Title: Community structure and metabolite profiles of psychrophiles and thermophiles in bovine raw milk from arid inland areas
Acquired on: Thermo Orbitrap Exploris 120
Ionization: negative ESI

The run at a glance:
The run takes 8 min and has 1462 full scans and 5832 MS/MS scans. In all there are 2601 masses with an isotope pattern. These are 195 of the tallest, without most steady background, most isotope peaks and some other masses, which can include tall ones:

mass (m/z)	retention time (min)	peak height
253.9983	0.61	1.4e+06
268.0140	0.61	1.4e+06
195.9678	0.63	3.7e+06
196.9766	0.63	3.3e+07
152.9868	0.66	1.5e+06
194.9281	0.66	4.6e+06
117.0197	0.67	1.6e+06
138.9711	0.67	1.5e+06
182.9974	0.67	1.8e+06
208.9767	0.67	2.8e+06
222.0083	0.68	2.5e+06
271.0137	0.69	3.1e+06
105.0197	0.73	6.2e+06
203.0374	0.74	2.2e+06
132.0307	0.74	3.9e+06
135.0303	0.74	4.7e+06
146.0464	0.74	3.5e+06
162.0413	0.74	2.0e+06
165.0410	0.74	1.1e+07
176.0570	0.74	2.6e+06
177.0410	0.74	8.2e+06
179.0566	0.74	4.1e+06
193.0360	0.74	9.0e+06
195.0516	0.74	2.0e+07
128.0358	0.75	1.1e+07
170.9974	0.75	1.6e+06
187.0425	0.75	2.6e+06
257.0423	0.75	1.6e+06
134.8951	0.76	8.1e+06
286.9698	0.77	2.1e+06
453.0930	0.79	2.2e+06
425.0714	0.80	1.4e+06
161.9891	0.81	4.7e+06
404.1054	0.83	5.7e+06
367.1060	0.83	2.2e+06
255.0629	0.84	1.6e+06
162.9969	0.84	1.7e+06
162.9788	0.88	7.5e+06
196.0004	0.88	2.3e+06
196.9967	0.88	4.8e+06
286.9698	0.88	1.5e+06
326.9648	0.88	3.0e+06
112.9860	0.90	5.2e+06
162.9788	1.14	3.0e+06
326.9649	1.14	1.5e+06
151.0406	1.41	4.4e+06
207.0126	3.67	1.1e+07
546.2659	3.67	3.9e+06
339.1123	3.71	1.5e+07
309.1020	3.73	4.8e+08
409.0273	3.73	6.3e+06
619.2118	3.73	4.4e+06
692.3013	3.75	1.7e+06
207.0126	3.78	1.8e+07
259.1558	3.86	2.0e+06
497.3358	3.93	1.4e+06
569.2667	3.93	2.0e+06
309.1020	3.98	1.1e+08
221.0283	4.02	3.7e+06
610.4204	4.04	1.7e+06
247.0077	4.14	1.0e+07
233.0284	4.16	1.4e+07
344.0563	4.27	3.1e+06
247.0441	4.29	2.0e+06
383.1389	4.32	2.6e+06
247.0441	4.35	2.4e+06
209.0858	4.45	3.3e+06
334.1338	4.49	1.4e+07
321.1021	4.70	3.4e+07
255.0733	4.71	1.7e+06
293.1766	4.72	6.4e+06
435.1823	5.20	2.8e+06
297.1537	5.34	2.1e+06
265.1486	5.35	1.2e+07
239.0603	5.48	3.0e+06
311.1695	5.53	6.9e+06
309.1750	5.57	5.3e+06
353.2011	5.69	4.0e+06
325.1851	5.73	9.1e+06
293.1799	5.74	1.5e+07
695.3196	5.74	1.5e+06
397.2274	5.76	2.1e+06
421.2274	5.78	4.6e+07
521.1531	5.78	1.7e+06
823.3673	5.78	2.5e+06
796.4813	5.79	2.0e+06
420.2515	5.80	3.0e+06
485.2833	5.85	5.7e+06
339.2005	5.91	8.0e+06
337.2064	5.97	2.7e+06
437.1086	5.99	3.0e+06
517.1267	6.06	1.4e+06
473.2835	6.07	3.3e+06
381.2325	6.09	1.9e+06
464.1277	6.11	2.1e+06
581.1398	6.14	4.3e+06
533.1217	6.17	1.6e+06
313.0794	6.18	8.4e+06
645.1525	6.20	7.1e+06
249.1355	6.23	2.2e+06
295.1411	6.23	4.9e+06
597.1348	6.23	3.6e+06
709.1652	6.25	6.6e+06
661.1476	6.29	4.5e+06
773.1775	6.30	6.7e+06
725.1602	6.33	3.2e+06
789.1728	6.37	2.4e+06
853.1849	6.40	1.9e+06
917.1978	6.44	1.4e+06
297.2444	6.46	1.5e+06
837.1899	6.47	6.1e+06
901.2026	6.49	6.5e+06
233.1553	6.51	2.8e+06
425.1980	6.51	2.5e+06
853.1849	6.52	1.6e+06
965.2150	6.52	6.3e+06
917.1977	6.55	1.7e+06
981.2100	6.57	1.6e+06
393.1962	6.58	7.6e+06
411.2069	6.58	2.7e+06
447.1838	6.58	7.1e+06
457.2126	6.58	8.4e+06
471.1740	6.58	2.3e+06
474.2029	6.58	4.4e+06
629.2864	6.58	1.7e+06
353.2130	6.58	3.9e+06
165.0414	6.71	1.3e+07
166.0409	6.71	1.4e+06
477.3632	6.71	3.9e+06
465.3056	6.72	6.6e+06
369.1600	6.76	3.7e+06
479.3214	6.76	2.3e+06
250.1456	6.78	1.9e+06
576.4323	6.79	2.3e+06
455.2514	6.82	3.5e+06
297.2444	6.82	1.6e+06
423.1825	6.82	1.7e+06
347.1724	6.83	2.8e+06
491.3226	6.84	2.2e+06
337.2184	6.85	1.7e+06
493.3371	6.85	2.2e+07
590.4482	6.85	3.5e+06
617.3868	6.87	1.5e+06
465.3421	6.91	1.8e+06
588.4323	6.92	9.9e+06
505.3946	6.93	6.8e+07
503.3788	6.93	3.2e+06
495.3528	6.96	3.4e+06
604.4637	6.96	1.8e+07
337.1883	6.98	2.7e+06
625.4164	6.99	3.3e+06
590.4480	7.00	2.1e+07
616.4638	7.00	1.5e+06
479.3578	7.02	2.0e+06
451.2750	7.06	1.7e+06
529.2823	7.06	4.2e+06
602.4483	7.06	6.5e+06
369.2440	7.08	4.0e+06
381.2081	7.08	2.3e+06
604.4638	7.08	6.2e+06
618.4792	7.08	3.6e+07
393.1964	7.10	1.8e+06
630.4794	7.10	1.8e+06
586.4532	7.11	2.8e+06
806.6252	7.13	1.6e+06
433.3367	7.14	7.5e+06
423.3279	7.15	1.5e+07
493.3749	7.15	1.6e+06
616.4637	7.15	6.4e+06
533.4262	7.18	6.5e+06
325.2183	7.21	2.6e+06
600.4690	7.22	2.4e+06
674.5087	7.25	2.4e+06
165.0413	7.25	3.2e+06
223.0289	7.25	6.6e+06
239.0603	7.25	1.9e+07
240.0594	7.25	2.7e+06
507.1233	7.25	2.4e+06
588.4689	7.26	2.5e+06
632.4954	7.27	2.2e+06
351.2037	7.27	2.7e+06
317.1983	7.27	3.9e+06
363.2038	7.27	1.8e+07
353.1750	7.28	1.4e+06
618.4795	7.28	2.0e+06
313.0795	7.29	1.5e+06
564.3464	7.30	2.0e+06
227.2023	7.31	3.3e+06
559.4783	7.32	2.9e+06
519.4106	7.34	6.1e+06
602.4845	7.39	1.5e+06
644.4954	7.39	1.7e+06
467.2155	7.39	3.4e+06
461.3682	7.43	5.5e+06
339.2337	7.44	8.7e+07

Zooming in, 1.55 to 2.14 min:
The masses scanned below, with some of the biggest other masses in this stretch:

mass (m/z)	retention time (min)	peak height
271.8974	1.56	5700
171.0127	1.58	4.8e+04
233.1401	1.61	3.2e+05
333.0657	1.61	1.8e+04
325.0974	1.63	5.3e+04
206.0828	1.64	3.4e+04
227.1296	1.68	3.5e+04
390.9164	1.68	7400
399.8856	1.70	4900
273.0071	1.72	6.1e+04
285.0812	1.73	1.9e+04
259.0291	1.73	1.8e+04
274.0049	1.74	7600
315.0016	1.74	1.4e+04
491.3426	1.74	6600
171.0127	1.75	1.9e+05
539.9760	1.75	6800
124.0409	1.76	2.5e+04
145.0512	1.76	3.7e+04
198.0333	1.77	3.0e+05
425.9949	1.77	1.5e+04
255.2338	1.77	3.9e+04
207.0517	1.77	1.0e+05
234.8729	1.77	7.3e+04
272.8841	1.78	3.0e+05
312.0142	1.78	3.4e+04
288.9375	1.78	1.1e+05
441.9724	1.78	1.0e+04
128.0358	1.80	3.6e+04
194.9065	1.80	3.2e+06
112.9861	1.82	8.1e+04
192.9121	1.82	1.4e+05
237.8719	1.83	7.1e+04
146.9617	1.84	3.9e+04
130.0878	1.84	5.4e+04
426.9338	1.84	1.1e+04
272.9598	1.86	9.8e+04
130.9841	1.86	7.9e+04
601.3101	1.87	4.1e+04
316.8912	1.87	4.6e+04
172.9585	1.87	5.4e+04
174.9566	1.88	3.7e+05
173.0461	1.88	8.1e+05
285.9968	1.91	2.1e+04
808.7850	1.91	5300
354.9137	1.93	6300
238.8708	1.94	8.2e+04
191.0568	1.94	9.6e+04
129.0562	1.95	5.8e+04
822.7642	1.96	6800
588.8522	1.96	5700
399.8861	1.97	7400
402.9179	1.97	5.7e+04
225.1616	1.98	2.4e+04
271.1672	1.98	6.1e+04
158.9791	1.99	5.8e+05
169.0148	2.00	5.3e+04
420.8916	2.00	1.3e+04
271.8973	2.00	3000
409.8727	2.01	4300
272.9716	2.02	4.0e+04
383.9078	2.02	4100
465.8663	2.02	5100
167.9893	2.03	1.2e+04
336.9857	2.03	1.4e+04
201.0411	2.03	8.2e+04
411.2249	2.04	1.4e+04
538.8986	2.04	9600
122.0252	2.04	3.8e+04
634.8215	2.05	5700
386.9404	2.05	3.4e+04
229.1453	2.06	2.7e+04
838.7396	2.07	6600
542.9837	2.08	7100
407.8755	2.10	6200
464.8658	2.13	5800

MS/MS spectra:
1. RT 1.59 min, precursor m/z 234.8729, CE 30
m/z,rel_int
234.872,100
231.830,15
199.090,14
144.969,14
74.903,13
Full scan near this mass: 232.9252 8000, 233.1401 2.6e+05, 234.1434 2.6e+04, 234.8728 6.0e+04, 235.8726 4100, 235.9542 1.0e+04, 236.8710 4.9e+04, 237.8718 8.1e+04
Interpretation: Likely inorganic or metal-containing ion. Confidence 0.65.

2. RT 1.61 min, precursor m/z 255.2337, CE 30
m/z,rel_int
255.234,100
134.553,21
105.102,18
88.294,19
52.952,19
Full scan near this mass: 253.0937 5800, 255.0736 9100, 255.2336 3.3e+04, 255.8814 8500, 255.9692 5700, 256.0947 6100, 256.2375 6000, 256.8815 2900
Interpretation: Ion formula probably C16H31O2-. This scan alone may not settle the call.

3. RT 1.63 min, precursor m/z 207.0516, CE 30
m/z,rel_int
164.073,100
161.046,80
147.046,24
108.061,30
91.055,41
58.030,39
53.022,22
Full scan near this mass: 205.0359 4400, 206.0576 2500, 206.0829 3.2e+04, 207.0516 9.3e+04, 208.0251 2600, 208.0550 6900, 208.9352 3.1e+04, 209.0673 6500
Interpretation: Ion formula probably C7H11O7-. Some main peaks are unassigned, so the spectrum may be mixed.

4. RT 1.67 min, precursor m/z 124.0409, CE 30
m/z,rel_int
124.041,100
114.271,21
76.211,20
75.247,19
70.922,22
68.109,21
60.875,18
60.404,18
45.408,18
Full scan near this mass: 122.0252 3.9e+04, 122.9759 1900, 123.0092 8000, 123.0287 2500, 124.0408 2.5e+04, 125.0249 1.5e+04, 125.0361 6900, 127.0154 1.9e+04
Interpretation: The ion is C6H6NO2-. This scan alone may not settle the call. Some main peaks are unassigned, so the spectrum may be mixed.

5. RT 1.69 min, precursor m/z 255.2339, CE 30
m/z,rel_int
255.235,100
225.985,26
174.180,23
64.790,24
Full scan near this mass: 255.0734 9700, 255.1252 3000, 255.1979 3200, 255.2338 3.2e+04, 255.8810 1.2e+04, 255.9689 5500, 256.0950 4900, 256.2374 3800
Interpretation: Ion formula probably C16H31O2-. This scan alone may not settle the call. The spectrum may be mixed.

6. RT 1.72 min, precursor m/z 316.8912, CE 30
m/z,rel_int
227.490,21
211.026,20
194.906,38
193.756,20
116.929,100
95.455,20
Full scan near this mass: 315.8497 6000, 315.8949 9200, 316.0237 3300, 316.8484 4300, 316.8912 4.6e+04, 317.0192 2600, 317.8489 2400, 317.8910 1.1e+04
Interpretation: Likely inorganic or metal-containing ion. This scan alone may not settle the call. Confidence 0.78.

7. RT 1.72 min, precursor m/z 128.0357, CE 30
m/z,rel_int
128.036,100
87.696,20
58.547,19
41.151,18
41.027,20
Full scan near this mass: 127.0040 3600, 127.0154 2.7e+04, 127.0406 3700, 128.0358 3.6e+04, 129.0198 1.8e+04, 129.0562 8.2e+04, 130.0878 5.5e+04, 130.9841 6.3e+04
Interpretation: The ion is C5H6NO3-. This scan alone may not settle the call.

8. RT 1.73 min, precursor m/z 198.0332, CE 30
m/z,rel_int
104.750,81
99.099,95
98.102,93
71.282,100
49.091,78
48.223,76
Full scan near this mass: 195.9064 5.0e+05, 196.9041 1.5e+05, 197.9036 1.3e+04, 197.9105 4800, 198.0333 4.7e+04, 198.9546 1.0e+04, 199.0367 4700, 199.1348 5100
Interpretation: The ion is C9H9ClNO2-. This scan alone may not settle the call. Some main peaks are unassigned, so the spectrum may be mixed.

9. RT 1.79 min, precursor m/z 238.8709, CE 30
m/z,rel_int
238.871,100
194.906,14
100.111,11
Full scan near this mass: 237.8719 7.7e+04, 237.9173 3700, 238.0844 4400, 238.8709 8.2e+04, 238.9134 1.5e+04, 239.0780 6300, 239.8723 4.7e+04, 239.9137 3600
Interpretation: Likely inorganic or metal-containing ion. This scan alone may not settle the call. Confidence 0.78.

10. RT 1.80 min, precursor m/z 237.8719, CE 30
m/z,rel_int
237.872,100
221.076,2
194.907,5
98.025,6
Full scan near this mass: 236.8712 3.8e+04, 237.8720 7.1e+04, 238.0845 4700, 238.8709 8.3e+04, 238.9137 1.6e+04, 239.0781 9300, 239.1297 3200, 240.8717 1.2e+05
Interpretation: Likely inorganic or metal-containing ion. This scan alone may not settle the call. Confidence 0.78.

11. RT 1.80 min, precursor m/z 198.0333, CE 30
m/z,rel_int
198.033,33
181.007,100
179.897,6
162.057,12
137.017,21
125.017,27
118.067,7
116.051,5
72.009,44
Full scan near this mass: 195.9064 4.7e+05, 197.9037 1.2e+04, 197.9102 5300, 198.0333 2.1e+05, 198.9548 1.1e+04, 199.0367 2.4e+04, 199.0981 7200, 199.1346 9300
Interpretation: Assigned ions: 181.007 C9H6ClO2-, 125.017 C7H6Cl-, 72.009 C2H2NO2-. The ion is C9H9ClNO2-. Confidence 1.00.

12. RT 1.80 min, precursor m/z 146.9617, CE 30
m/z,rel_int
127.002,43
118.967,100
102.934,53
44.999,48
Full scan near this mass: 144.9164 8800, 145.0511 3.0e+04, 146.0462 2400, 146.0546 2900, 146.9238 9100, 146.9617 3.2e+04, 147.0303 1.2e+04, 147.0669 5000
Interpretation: Likely inorganic or metal-containing ion. This scan alone may not settle the call. Confidence 0.77.

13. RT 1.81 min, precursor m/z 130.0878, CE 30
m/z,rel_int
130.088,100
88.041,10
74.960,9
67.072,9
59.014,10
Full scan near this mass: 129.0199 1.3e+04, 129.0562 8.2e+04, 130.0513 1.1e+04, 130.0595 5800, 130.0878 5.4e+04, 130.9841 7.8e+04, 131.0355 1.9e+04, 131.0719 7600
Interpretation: Ion C6H12NO2-, likely [M-H]- of C6H13NO2; structure open. Confidence 0.91.

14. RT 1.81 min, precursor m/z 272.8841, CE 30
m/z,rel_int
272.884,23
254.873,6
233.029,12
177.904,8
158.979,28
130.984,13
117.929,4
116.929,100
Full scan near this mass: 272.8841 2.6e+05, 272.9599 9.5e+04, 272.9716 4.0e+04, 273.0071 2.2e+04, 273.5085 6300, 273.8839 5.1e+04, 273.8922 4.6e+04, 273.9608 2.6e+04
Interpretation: Likely inorganic or metal-containing ion. Confidence 0.80.

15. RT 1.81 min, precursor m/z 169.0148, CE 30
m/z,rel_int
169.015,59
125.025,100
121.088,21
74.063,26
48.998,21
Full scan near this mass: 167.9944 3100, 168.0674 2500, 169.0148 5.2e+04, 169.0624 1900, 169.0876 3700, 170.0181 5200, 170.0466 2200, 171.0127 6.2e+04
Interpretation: The ion is C7H5O5-. Confidence 1.00.

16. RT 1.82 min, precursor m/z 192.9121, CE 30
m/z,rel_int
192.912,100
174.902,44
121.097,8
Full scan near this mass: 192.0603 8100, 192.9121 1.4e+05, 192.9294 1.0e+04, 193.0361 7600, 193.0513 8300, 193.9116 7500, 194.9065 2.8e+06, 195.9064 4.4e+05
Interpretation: Likely inorganic or metal-containing ion. This scan alone may not settle the call. Confidence 0.78.

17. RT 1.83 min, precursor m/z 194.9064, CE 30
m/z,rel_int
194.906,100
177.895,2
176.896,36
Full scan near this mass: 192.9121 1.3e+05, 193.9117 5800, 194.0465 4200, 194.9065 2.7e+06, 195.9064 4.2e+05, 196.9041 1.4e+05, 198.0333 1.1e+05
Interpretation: Likely inorganic or metal-containing ion. Confidence 0.80.

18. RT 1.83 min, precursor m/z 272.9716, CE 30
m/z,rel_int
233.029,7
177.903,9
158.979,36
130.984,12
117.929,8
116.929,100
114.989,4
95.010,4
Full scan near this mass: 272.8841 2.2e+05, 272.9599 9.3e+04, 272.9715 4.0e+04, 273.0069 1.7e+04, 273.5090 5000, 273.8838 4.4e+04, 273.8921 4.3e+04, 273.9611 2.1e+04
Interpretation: Likely inorganic or metal-containing ion. Confidence 0.80. The spectrum may be mixed.

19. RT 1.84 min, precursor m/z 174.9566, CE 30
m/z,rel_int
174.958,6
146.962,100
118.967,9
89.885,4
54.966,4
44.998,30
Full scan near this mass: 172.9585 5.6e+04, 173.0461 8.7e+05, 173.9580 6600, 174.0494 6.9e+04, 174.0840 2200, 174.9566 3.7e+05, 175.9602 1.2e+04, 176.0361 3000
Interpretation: Likely inorganic or metal-containing ion. This scan alone may not settle the call. Confidence 0.78.

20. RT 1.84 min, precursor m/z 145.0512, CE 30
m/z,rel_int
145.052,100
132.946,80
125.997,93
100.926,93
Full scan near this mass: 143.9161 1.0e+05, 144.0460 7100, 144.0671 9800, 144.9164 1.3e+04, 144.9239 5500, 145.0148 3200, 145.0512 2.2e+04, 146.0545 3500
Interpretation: Ion formula probably C6H9O4-. Some main peaks are unassigned, so the spectrum may be mixed. The spectrum may be mixed.

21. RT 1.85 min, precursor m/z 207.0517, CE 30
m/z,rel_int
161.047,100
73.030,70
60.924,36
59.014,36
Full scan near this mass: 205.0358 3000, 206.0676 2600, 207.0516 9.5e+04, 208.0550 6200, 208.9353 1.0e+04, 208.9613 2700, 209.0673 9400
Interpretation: The ion is C7H11O7-. Confidence 1.00.

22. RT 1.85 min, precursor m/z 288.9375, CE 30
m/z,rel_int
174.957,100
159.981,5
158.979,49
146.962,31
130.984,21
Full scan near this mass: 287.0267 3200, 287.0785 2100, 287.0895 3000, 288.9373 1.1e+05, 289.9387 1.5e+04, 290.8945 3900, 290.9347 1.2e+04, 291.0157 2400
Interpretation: Likely inorganic or metal-containing ion. Confidence 0.80.

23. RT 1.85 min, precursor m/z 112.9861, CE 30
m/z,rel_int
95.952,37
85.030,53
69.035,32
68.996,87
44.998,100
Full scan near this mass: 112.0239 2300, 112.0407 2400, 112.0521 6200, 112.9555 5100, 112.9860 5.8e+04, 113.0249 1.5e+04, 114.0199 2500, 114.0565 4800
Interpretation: The ion is C2F3O2-. Some main peaks are unassigned, so the spectrum may be mixed.

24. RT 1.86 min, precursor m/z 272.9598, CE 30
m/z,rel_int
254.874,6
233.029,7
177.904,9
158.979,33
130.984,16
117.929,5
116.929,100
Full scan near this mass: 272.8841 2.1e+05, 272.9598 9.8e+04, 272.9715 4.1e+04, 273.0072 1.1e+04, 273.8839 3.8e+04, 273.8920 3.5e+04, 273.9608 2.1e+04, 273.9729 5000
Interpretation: Likely inorganic or metal-containing ion. Confidence 0.80. The spectrum may be mixed.

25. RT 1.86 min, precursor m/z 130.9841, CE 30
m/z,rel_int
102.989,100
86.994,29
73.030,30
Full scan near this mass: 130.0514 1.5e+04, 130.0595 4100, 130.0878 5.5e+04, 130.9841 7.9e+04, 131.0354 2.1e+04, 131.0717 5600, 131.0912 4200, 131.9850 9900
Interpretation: Reads as magnesium adduct ion (MgC2H3O5-). This scan alone may not settle the call. Confidence 0.78.

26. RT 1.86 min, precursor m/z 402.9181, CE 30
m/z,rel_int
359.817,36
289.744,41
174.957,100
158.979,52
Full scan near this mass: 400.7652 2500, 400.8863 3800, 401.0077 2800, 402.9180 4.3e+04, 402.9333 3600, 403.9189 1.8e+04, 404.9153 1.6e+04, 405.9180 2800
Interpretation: Likely inorganic or metal-containing ion. Confidence 0.65.

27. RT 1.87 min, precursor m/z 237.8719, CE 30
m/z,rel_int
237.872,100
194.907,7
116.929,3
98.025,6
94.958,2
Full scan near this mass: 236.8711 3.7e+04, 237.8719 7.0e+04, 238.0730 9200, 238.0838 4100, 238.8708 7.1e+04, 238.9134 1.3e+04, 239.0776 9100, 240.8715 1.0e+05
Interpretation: Likely inorganic or metal-containing ion. Confidence 0.80.

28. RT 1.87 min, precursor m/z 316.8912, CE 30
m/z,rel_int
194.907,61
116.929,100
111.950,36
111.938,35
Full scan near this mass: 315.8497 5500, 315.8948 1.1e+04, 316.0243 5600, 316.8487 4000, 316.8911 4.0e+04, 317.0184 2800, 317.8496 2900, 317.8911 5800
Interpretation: Likely inorganic or metal-containing ion. Confidence 0.65.

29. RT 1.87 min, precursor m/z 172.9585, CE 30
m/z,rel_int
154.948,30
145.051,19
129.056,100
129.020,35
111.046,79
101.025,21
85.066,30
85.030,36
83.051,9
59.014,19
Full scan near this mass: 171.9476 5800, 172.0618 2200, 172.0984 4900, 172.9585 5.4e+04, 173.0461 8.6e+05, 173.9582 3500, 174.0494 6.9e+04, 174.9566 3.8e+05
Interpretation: Precursor loses H2O to 154.948. The spectrum may be mixed.

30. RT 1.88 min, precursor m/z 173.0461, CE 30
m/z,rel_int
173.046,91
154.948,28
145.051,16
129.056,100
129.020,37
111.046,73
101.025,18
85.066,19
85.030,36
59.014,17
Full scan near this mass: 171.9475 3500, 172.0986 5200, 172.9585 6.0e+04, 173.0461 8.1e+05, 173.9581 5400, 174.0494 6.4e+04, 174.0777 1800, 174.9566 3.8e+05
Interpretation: The ion is C7H9O5-. Confidence 1.00.

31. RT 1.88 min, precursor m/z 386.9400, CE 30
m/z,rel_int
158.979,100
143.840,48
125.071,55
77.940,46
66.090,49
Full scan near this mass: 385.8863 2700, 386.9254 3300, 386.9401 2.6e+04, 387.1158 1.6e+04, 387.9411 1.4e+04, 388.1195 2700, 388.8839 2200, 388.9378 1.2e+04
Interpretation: Likely inorganic or metal-containing ion. Confidence 0.65.

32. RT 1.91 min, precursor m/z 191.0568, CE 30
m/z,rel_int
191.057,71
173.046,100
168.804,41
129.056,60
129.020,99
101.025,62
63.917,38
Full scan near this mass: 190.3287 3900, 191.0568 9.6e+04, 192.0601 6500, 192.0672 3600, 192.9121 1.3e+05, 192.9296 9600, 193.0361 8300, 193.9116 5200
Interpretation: The ion is C7H11O6-. Confidence 1.00.

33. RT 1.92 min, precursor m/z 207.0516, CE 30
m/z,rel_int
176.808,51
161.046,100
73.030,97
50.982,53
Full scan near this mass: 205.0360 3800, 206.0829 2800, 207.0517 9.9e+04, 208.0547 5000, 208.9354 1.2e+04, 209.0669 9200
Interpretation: The ion is C7H11O7-. Confidence 1.00.

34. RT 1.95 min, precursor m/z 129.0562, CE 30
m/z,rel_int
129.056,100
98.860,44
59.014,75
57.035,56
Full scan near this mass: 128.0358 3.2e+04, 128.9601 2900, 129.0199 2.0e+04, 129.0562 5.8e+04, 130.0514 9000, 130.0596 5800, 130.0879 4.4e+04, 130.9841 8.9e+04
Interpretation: The ion is C6H9O3-. Confidence 1.00.

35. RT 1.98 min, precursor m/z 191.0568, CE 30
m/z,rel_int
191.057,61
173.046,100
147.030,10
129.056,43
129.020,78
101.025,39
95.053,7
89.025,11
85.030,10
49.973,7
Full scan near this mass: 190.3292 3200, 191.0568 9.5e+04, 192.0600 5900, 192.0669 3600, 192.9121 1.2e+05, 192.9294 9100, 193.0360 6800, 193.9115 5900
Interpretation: Assigned ions: 173.046 C7H9O5-, 129.020 C5H5O4-. The ion is C7H11O6-. Confidence 1.00.

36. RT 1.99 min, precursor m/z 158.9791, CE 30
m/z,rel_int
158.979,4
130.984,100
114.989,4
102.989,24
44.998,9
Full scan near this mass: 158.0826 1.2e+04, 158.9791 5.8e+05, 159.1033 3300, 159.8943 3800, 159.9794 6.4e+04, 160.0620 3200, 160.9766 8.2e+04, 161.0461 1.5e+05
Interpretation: Reads as magnesium adduct ion (MgC3H3O6-). Confidence 0.86.

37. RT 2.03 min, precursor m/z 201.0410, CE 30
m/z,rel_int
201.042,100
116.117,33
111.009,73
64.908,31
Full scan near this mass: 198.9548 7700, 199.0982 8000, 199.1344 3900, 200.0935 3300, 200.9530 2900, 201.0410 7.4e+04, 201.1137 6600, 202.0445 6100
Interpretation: The ion is C8H9O6-. Confidence 0.98.
Candidates for C8H10O6 [M-H]-, with the chance of each: 15% 6,9-dihydroxy-2,3,6,9-tetrahydro-1,4-dioxecine-5,10-dione, O=C1OCCOC(=O)C(O)C=CC1O; 5% Ethyl aconitate, CCOC(=O)C=C(CC(=O)O)C(=O)O; 4% 2-[2-(2-ethoxy-2-oxoethyl)-3-oxooxiran-2-yl]acetic acid, CCOC(=O)CC1(CC(=O)O)OC1=O; 76% something else

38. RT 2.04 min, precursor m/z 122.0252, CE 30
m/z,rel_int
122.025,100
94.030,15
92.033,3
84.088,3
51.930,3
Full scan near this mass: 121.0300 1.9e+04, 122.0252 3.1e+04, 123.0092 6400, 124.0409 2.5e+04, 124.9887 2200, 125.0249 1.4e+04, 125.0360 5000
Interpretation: Ion C6H4NO2-, likely [M-H]- of C6H5NO2; structure open. Confidence 0.94.

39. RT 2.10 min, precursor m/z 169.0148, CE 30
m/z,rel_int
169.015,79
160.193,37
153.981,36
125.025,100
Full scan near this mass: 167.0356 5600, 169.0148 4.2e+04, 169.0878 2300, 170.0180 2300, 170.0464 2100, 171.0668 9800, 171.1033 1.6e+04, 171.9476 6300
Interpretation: The ion is C7H5O5-. Confidence 1.00.

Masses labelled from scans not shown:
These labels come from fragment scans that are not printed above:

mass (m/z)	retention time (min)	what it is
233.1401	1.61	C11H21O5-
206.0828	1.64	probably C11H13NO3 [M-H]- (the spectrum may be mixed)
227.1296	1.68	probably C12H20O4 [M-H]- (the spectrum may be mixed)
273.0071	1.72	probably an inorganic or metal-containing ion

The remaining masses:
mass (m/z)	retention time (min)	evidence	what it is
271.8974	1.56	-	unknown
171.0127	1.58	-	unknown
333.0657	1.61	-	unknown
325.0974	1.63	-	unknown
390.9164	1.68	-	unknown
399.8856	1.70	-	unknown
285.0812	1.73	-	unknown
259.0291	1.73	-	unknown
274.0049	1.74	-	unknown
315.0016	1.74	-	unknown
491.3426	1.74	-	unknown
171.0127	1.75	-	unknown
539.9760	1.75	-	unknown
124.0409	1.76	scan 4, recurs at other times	probably C6H6NO2- (the spectrum may be mixed) (perhaps background, or a peak's tail)
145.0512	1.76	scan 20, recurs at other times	tentatively C6H9O4- (the spectrum may be mixed) (perhaps background, or a peak's tail)
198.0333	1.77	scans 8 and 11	probably C9H9ClNO2- (the spectrum may be mixed)
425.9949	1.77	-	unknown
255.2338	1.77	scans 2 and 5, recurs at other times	tentatively C16H31O2- (perhaps background, or a peak's tail)
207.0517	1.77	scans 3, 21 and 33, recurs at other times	tentatively C7H11O7- (the spectrum may be mixed) (perhaps background, or a peak's tail)
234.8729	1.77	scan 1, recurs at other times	probably an inorganic or metal-containing ion (perhaps background, or a peak's tail)
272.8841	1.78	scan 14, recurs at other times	probably an inorganic or metal-containing ion (perhaps background, or a peak's tail)
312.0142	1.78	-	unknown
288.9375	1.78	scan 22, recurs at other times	probably an inorganic or metal-containing ion (perhaps background, or a peak's tail)
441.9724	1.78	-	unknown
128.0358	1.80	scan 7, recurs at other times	probably C5H6NO3- (perhaps background, or a peak's tail)
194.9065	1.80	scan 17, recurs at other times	probably an inorganic or metal-containing ion (perhaps background, or a peak's tail)
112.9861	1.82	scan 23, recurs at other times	probably C2F3O2- (the spectrum may be mixed) (perhaps background, or a peak's tail)
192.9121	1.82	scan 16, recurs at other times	probably an inorganic or metal-containing ion (perhaps background, or a peak's tail)
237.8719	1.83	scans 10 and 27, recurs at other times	probably an inorganic or metal-containing ion (perhaps background, or a peak's tail)
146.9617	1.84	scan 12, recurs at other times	probably an inorganic or metal-containing ion (perhaps background, or a peak's tail)
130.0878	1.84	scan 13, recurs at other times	probably C6H13NO2 [M-H]- (perhaps background, or a peak's tail)
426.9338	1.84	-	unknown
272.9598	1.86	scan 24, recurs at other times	probably an inorganic or metal-containing ion (perhaps background, or a peak's tail)
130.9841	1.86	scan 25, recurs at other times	probably a magnesium adduct ion (perhaps background, or a peak's tail)
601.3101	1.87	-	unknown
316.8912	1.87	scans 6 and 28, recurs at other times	probably an inorganic or metal-containing ion (perhaps background, or a peak's tail)
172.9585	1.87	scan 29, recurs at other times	unknown (perhaps background, or a peak's tail)
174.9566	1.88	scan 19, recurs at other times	probably an inorganic or metal-containing ion (perhaps background, or a peak's tail)
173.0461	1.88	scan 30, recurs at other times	C7H9O5- (perhaps background, or a peak's tail)
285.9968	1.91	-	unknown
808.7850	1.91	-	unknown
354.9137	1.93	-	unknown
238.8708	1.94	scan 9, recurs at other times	probably an inorganic or metal-containing ion (perhaps background, or a peak's tail)
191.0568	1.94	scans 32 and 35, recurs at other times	C7H11O6- (perhaps background, or a peak's tail)
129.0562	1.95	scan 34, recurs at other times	C6H9O3- (perhaps background, or a peak's tail)
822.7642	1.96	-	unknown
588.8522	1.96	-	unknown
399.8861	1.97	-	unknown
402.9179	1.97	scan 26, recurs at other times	probably an inorganic or metal-containing ion (perhaps background, or a peak's tail)
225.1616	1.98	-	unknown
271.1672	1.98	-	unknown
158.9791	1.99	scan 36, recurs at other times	probably a magnesium adduct ion (perhaps background, or a peak's tail)
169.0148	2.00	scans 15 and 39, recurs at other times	C7H5O5- (perhaps background, or a peak's tail)
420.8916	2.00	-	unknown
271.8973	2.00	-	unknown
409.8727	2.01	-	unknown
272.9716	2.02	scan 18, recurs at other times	probably an inorganic or metal-containing ion (perhaps background, or a peak's tail)
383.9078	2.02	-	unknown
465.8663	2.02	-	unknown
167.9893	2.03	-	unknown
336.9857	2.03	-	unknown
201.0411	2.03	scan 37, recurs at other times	C8H9O6- (perhaps background, or a peak's tail)
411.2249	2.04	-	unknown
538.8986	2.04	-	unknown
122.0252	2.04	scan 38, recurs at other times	probably C6H5NO2 [M-H]- (perhaps background, or a peak's tail)
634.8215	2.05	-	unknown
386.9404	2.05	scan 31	probably an inorganic or metal-containing ion
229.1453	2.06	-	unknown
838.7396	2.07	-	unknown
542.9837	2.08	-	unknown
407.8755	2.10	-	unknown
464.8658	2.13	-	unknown